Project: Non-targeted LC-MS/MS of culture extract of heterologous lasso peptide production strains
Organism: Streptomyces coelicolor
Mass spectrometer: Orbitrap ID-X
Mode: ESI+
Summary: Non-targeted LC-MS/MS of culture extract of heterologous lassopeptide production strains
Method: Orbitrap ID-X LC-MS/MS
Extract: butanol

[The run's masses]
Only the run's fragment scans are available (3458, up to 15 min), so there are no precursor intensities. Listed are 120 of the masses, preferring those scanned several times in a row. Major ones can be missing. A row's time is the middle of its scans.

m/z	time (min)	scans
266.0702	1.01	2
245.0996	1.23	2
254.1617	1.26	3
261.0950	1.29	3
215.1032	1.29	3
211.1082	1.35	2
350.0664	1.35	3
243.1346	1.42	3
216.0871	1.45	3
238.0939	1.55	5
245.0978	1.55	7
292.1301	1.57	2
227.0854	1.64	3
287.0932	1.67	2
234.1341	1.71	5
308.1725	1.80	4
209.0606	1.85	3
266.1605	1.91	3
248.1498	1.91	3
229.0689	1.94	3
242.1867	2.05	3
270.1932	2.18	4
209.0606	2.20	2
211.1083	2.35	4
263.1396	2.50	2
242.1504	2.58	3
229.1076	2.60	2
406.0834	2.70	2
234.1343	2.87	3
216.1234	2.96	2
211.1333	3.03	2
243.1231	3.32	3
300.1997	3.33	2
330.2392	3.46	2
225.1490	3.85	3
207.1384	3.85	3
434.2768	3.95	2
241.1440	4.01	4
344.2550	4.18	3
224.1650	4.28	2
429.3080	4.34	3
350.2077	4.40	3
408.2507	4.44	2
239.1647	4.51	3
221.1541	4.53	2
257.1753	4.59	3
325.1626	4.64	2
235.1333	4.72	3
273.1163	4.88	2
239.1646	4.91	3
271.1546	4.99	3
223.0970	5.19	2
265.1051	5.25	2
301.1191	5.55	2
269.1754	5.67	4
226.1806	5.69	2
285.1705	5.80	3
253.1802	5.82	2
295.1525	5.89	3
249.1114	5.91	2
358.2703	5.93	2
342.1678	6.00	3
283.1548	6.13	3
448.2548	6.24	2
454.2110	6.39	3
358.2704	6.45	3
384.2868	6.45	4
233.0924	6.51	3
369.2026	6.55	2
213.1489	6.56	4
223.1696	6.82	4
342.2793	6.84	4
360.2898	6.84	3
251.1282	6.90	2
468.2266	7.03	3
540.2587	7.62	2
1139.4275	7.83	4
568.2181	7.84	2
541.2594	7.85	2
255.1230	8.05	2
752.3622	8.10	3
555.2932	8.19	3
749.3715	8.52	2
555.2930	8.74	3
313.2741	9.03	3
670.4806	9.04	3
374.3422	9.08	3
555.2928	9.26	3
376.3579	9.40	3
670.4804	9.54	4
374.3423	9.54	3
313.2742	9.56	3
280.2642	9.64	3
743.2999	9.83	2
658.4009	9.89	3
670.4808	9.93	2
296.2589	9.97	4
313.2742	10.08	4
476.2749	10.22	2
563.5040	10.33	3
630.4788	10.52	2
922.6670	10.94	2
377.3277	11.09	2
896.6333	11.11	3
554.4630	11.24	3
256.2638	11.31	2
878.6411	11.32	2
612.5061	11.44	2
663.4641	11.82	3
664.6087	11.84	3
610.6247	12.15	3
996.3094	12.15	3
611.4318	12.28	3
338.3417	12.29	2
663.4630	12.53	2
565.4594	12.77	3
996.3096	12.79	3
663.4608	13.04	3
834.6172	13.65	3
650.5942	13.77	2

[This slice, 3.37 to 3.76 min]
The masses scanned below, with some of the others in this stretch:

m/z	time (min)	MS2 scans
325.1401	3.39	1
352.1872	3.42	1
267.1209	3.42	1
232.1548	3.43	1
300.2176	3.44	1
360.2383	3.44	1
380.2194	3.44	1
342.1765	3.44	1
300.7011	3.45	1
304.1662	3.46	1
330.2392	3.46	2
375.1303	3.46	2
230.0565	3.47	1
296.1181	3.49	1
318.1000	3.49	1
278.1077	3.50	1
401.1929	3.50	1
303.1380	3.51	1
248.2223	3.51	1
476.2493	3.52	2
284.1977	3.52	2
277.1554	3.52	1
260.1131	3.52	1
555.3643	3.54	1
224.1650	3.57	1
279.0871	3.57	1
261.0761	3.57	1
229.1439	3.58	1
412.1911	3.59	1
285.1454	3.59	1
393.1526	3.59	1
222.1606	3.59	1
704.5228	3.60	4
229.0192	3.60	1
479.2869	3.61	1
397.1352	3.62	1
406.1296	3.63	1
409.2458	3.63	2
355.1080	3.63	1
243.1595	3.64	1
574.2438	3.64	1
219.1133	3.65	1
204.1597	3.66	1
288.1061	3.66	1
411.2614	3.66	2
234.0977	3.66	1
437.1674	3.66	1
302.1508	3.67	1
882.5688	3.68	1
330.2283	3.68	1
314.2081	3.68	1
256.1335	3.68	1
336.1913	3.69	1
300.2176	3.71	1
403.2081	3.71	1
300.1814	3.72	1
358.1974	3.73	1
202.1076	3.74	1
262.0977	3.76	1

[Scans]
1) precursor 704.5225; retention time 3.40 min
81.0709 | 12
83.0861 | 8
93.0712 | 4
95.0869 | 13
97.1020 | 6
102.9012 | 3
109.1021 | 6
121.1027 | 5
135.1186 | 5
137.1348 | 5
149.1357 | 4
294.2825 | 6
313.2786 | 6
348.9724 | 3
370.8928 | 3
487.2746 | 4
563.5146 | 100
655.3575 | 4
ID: The ion is C38H75NO8P+. Class: Glycerophospholipids.
Assigned peaks: 83.0861 C6H11+ | 97.1020 C7H13+ | 109.1021 C8H13+ | 563.5146 C33H72O4P+

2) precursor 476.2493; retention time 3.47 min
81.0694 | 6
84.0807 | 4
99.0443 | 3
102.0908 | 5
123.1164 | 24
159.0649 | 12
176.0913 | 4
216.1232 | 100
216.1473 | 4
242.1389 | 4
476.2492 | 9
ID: Best ion formula, uncertain: C21H35N5NaO6+. Another ion of the same compound would help confirm this.
Assigned peaks: 81.0694 C6H9+ | 84.0807 C5H10N+ | 102.0908 C5H12NO+ | 123.1164 C9H15+ | 216.1232 C10H18NO4+ | 216.1473 C11H19N3Na+ | 476.2492 precursor

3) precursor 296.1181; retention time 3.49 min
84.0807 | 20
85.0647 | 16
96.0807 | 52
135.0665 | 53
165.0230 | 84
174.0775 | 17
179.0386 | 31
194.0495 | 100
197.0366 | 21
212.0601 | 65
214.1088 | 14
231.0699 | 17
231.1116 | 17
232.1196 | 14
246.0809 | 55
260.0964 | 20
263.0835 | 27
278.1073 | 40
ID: Best ion formula, uncertain: C12H18N5O2S+.
Assigned peaks: 84.0807 C5H10N+ | 85.0647 C5H9O+ | 96.0807 C6H10N+ | 135.0665 C6H7N4+ | 165.0230 C6H5N4S+ | 174.0775 C8H8N5+ | 179.0386 C7H7N4S+ | 194.0495 C7H8N5S+ | 197.0366 C6H7N5OS+• | 212.0601 C7H10N5OS+ (C5H8O lost) | 214.1088 C11H12N5+ | 231.0699 C11H11N4S+ | 231.1116 C11H13N5O+• | 232.1196 C11H14N5O+ (CH4OS lost) | 246.0809 C11H12N5S+ | 260.0964 C12H14N5S+ (2 H2O lost) | 263.0835 C11H13N5OS+• | 278.1073 C12H16N5OS+ (H2O lost)

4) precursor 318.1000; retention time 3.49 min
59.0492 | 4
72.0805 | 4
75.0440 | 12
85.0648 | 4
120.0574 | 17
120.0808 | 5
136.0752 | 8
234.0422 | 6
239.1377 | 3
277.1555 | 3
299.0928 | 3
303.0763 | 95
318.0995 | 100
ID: Best ion formula, uncertain: C12H17N5NaO2S+. Another ion of the same compound would help confirm this.
Assigned peaks: 59.0492 C3H7O+ | 72.0805 C4H10N+ | 75.0440 C3H7O2+ | 120.0574 C8H8O+• | 120.0808 C8H10N+ | 136.0752 C8H10NO+ | 234.0422 C7H9N5NaOS+ (C5H8O lost) | 303.0763 C11H14N5NaO2S+• | 318.0995 precursor

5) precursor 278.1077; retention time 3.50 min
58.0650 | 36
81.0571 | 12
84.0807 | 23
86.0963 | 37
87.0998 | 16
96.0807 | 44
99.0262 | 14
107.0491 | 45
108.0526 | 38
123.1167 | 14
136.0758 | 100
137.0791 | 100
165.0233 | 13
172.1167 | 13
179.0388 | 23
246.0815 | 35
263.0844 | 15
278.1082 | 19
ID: Best ion formula, uncertain: C12H16N5OS+. Another ion of the same compound would help confirm this.
Assigned peaks: 58.0650 C3H8N+ | 84.0807 C5H10N+ | 86.0963 C5H12N+ | 96.0807 C6H10N+ | 99.0262 C5H7S+ | 107.0491 C7H7O+ | 123.1167 C9H15+ | 136.0758 C8H10NO+ | 165.0233 C6H5N4S+ | 179.0388 C7H7N4S+ (C5H9NO lost) | 246.0815 C11H12N5S+ (CH4O lost) | 263.0844 C11H13N5OS+• | 278.1082 precursor

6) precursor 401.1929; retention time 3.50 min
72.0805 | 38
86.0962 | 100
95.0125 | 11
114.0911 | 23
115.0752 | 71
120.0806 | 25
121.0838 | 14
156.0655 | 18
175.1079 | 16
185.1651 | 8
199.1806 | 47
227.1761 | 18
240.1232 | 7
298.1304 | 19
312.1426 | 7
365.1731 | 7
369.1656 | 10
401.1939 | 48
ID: Precursor loses CH4O to 369.1656. Fragments with one fitting formula: 156.0655 C7H10NO3+, 120.0806 C8H10N+, 115.0752 C6H11O2+, 114.0911 C6H12NO+, 95.0125 C5H3O2+, 86.0962 C5H12N+, 72.0805 C4H10N+. Tentative formulas, best first: C18H29N2O8+, score 0.39.

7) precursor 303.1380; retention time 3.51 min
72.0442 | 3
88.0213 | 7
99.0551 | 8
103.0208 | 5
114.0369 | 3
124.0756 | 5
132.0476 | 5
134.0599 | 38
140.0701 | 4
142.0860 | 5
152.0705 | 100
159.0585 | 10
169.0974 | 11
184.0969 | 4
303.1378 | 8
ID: Best ion formula, uncertain: C13H23N2O4S+.
Assigned peaks: 88.0213 C3H6NS+ | 99.0551 C4H7N2O+ | 103.0208 C4H7OS+ | 124.0756 C7H10NO+ | 132.0476 C5H10NOS+ | 134.0599 C8H8NO+ | 142.0860 C7H12NO2+ | 152.0705 C8H10NO2+ | 159.0585 C6H11N2OS+ | 169.0974 C8H13N2O2+ | 303.1378 precursor

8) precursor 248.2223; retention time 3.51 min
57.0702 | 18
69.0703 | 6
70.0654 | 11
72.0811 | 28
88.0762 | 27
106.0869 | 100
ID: The ion is C13H30NO3+. Class: Organonitrogen compounds.
Assigned peaks: 57.0702 C4H9+ | 69.0703 C5H9+ | 70.0654 C4H8N+ | 72.0811 C4H10N+ | 88.0762 C4H10NO+ | 106.0869 C4H12NO2+

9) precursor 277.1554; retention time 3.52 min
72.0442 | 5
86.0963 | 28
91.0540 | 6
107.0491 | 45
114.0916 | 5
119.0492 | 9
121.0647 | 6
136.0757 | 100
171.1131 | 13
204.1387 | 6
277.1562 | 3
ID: [M+H]+ of Cyclo(Tyr-Leu) (C15H20N2O3); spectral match. N1C(=O)C(CC(C)C)NC(=O)C1Cc1ccc(O)cc1 No standard was run, so an isomer is possible. Class: Organic acids and derivatives > Carboxylic acids and derivatives.
Assigned peaks: 72.0442 C3H6NO+ | 86.0963 C5H12N+ | 91.0540 C7H7+ | 107.0491 C7H7O+ | 114.0916 C6H12NO+ | 119.0492 C8H7O+ | 121.0647 C8H9O+ | 136.0757 C8H10NO+ | 171.1131 C8H15N2O2+ | 204.1387 C13H18NO+ (C2H3NO2 lost) | 277.1562 precursor

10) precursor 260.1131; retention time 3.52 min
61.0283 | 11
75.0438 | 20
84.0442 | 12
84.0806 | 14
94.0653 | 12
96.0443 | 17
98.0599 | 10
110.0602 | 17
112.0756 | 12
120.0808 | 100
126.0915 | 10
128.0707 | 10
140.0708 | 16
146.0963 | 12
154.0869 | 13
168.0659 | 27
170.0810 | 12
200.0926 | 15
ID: The ion is C11H18NO6+.
Assigned peaks: 61.0283 C2H5O2+ | 75.0438 C3H7O2+ | 84.0442 C4H6NO+ | 84.0806 C5H10N+ | 94.0653 C6H8N+ | 96.0443 C5H6NO+ | 98.0599 C5H8NO+ | 110.0602 C6H8NO+ | 112.0756 C6H10NO+ | 120.0808 C8H10N+ | 126.0915 C7H12NO+ | 128.0707 C6H10NO2+ | 140.0708 C7H10NO2+ | 146.0963 C10H12N+ | 154.0869 C8H12NO2+ | 168.0659 C8H10NO3+ (C3H8O3 lost) | 170.0810 C8H12NO3+ (C3H6O3 lost) | 200.0926 C9H14NO4+ (C2H4O2 lost)

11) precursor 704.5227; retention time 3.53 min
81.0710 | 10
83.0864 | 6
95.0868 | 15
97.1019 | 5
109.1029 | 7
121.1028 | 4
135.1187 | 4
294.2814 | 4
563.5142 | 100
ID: The ion is C38H75NO8P+. Class: Glycerophospholipids.
Assigned peaks: 83.0864 C6H11+ | 97.1019 C7H13+ | 563.5142 C33H72O4P+

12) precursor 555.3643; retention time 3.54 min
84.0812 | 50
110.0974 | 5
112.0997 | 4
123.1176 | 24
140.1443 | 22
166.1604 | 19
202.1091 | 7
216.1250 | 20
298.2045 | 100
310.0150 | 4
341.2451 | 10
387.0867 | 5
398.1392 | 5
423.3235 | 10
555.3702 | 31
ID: C29H51N2O8+; most likely C29H50N2O8 as [M+H]+. No structure assigned.
Assigned peaks: 84.0812 C5H10N+ | 110.0974 C7H12N+ | 123.1176 C9H15+ | 140.1443 C9H18N+ | 216.1250 C13H16N2O+• | 298.2045 C19H26N2O+• | 555.3702 precursor

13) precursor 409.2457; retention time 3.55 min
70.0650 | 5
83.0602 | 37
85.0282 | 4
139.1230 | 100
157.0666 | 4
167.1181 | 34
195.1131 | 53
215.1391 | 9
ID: C20H33N4O5+; most likely C20H32N4O5 as [M+H]+. No structure assigned. Class: Carboxylic acids and derivatives.
Assigned peaks: 70.0650 C4H8N+ | 83.0602 C4H7N2+ | 139.1230 C8H15N2+ | 167.1181 C9H15N2O+ | 195.1131 C10H15N2O2+ | 215.1391 C10H19N2O3+

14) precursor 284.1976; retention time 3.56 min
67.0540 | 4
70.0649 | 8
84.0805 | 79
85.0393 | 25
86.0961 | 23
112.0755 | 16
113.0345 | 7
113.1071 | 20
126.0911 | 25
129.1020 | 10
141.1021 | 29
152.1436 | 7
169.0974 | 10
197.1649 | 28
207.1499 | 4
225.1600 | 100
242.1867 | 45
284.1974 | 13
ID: C14H26N3O3+; most likely C14H25N3O3 as [M+H]+. No structure assigned.
Assigned peaks: 70.0649 C4H8N+ | 84.0805 C5H10N+ | 85.0393 C3H5N2O+ | 86.0961 C5H12N+ | 112.0755 C6H10NO+ | 113.0345 C4H5N2O2+ | 113.1071 C6H13N2+ | 126.0911 C7H12NO+ | 129.1020 C6H13N2O+ | 141.1021 C7H13N2O+ | 152.1436 C10H18N+ | 169.0974 C8H13N2O2+ | 197.1649 C11H21N2O+ (C3H5NO2 lost) | 225.1600 C12H21N2O2+ (C2H5NO lost) | 242.1867 C12H24N3O2+ (C2H2O lost) | 284.1974 precursor
Ranked candidates for C14H25N3O3 [M+H]+: CC(=O)NCCCCC1NC(=O)C(CC(C)C)NC1=O (in silico): 0.15 | none of these: 0.85

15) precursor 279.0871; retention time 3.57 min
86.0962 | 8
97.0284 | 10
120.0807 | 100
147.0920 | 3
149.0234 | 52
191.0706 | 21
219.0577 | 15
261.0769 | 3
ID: Fragments with one fitting formula: 120.0807 C8H10N+, 97.0284 C5H5O2+, 86.0962 C5H12N+. Tentative formulas, best first: C6H21N2O6P2+, score 0.19.

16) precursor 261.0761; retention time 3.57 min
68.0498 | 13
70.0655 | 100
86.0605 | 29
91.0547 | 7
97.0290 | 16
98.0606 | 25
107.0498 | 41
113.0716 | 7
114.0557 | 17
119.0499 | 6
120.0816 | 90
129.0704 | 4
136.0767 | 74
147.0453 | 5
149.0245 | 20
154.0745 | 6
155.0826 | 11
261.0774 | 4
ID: Fragments with one fitting formula: 113.0716 C5H9N2O+, 98.0606 C5H8NO+, 97.0290 C5H5O2+, 91.0547 C7H7+, 86.0605 C4H8NO+, 70.0655 C4H8N+, 68.0498 C4H6N+.

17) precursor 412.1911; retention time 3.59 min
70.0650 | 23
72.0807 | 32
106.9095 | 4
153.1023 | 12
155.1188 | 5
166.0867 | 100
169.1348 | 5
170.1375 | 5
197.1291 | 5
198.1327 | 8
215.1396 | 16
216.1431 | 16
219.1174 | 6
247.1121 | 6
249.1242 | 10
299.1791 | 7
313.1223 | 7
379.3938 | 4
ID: C19H30N3O5S+; most likely C19H29N3O5S as [M+H]+. No structure assigned.
Assigned peaks: 70.0650 C4H8N+ | 72.0807 C4H10N+ | 153.1023 C8H13N2O+ | 155.1188 C8H15N2O+ | 166.0867 C9H12NO2+ | 197.1291 C10H17N2O2+ | 215.1396 C10H19N2O3+ | 219.1174 C17H15+ | 247.1121 C18H15O+ | 249.1242 C13H17N2O3+ | 299.1791 C15H27N2O2S+ | 313.1223 C14H21N2O4S+ (C5H9NO lost)
Ranked candidates for C19H29N3O5S [M+H]+: CSCCC(NC(=O)C(N)C(C)(C)O)C(=O)NC(Cc1ccccc1)C(=O)O (in silico): 0.09 | CC(C)C(N)C(=O)NC(CCS(C)=O)C(=O)NC(Cc1ccccc1)C(=O)O (in silico): 0.03 | none of these: 0.88

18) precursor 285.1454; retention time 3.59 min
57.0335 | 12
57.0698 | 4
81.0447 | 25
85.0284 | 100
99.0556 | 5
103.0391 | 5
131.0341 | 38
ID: Tentative formulas, best first: C13H21N2O5+, score 0.77. The first would be C13H20N2O5 as [M+H]+. Assuming C13H21N2O5+: fragments: 131.0341 C5H7O4+, 103.0391 C4H7O3+, 99.0556 C4H7N2O+, 85.0284 C4H5O2+, 81.0447 C4H5N2+, 57.0335 C3H5O+.

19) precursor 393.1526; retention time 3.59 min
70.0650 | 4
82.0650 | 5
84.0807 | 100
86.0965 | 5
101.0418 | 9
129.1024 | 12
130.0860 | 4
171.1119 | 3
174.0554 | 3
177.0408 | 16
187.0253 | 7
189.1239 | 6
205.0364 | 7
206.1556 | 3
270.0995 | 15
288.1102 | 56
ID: C16H29N2O5S2+; most likely C16H28N2O5S2 as [M+H]+. No structure assigned.
Assigned peaks: 82.0650 C5H8N+ | 84.0807 C5H10N+ | 86.0965 C5H12N+ | 101.0418 C5H9S+ | 129.1024 C6H13N2O+ | 177.0408 C7H13OS2+ | 187.0253 C8H11OS2+ | 189.1239 C8H17N2O3+

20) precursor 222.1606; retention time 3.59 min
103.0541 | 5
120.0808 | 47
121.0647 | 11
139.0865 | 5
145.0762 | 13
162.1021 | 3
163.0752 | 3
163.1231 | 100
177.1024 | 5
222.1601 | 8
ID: C12H20N3O+; most likely C12H19N3O as [M+H]+. No structure assigned.
Assigned peaks: 103.0541 C8H7+ | 120.0808 C8H10N+ | 121.0647 C8H9O+ | 139.0865 C7H11N2O+ (C5H9N lost) | 145.0762 C9H9N2+ | 163.1231 C10H15N2+ (C2H5NO lost) | 177.1024 C10H13N2O+ (C2H7N lost) | 222.1601 precursor
Ranked candidates for C12H19N3O [M+H]+: CC(CC(N)=O)NCCc1ccc(N)cc1 (in silico): 0.20 | none of these: 0.80

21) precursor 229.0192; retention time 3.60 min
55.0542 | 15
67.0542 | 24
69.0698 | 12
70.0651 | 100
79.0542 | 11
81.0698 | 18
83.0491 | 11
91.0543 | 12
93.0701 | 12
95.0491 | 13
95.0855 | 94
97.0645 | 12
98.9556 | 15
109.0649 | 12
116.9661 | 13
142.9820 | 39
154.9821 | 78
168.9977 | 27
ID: Precursor loses C2H4O2 to 168.9977.

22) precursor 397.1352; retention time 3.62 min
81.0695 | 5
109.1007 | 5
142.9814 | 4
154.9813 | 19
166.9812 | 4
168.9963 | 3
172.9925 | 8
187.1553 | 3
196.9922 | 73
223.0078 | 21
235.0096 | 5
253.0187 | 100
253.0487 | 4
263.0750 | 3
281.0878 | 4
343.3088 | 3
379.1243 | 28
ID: Precursor loses H2O to 379.1243. Fragments with one fitting formula: 109.1007 C8H13+.

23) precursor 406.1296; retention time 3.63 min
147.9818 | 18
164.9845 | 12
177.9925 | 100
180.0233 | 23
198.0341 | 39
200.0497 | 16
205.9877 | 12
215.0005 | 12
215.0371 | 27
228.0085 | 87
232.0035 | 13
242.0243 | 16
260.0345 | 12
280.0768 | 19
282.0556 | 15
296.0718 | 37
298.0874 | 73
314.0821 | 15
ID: Tentative formulas, best first: C18H25NNaO6S+, score 0.30.

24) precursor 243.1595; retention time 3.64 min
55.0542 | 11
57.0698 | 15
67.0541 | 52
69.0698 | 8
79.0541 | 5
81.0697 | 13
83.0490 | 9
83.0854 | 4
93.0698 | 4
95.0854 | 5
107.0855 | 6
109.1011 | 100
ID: C13H23O4+; most likely C13H22O4 as [M+H]+. No structure assigned.
Assigned peaks: 55.0542 C4H7+ | 57.0698 C4H9+ | 67.0541 C5H7+ | 69.0698 C5H9+ | 79.0541 C6H7+ | 81.0697 C6H9+ | 83.0490 C5H7O+ | 83.0854 C6H11+ | 93.0698 C7H9+ | 95.0854 C7H11+ | 107.0855 C8H11+ | 109.1011 C8H13+

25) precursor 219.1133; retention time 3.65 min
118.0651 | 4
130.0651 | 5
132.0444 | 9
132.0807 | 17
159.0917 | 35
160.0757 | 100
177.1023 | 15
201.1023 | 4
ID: C12H15N2O2+; most likely C12H14N2O2 as [M+H]+. No structure assigned. Class: Indoles and derivatives.
Assigned peaks: 118.0651 C8H8N+ | 130.0651 C9H8N+ (C3H7NO2 lost) | 132.0444 C8H6NO+ (C4H9NO lost) | 132.0807 C9H10N+ (C3H5NO2 lost) | 159.0917 C10H11N2+ (C2H4O2 lost) | 160.0757 C10H10NO+ (C2H5NO lost) | 177.1023 C10H13N2O+ (C2H2O lost)
Ranked candidates for C12H14N2O2 [M+H]+: N-Acetylserotonin, CC(=O)NCCc1c[nH]c2ccc(O)cc12: 0.11 | 3a-acetoxyl-1,2,3,3a,8,8a-hexahydropyrrolo-[2,3-b]indol, CC(=O)OC12CCNC1Nc1ccccc12: 0.03 | none of these: 0.86

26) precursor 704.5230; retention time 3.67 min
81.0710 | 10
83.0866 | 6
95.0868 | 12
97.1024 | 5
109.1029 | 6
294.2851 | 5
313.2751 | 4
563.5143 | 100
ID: The ion is C38H75NO8P+. Class: Glycerophospholipids.
Assigned peaks: 563.5143 C33H72O4P+

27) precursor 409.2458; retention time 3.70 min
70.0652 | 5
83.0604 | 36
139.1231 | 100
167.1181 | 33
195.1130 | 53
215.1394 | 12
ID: C20H33N4O5+; most likely C20H32N4O5 as [M+H]+. No structure assigned. Class: Carboxylic acids and derivatives.
Assigned peaks: 70.0652 C4H8N+ | 83.0604 C4H7N2+ | 139.1231 C8H15N2+ | 167.1181 C9H15N2O+ | 195.1130 C10H15N2O2+ | 215.1394 C10H19N2O3+

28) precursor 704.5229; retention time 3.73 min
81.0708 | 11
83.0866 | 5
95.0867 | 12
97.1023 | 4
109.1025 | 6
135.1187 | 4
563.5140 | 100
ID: The ion is C38H75NO8P+. Class: Glycerophospholipids.
Assigned peaks: 81.0708 C6H9+ | 563.5140 C33H72O4P+

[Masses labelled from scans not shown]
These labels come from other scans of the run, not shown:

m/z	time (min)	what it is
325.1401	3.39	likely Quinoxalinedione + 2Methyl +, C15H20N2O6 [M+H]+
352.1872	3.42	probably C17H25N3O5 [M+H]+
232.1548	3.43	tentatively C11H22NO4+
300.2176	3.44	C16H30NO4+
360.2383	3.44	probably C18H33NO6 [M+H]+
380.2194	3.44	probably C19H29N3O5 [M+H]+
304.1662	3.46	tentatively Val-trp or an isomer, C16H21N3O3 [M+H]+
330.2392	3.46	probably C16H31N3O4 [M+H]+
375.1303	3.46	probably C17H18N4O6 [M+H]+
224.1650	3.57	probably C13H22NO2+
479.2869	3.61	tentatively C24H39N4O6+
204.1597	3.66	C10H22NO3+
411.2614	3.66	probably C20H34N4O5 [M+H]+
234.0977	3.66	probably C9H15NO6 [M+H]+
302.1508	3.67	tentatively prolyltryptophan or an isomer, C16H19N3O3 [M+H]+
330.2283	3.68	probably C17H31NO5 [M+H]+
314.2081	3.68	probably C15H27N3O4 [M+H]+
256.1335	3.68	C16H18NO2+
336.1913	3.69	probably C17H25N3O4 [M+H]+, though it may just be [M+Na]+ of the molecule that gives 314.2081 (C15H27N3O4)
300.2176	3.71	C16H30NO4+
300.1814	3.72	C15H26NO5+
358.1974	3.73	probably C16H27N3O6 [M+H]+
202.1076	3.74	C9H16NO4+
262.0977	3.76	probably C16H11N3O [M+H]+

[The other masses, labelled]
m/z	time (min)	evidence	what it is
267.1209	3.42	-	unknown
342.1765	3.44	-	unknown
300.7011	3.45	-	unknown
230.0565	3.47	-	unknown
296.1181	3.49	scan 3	tentatively C12H18N5O2S+
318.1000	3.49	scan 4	tentatively C12H17N5NaO2S+
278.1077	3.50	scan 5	tentatively C12H16N5OS+
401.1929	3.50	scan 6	unknown
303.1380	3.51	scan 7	tentatively C13H23N2O4S+
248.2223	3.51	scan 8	C13H30NO3+
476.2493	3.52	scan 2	tentatively C21H35N5NaO6+
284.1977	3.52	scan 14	probably C14H25N3O3 [M+H]+
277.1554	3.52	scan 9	putatively Cyclo(Tyr-Leu) or an isomer, C15H20N2O3 [M+H]+
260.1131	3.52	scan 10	C11H18NO6+
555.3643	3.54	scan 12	probably C29H50N2O8 [M+H]+
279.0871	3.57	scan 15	unknown
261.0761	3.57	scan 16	unknown
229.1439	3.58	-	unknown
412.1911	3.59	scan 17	probably C19H29N3O5S [M+H]+
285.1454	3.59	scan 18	unknown
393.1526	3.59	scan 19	probably C16H28N2O5S2 [M+H]+
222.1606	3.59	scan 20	probably C12H19N3O [M+H]+
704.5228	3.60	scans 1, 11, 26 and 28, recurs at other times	C38H75NO8P+ (perhaps background, or a peak's tail)
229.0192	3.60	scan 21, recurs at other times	unknown (perhaps background, or a peak's tail)
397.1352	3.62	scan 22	unknown
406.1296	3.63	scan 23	unknown
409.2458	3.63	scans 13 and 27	probably C20H32N4O5 [M+H]+
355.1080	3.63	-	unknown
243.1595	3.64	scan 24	probably C13H22O4 [M+H]+
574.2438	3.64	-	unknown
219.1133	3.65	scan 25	probably C12H14N2O2 [M+H]+
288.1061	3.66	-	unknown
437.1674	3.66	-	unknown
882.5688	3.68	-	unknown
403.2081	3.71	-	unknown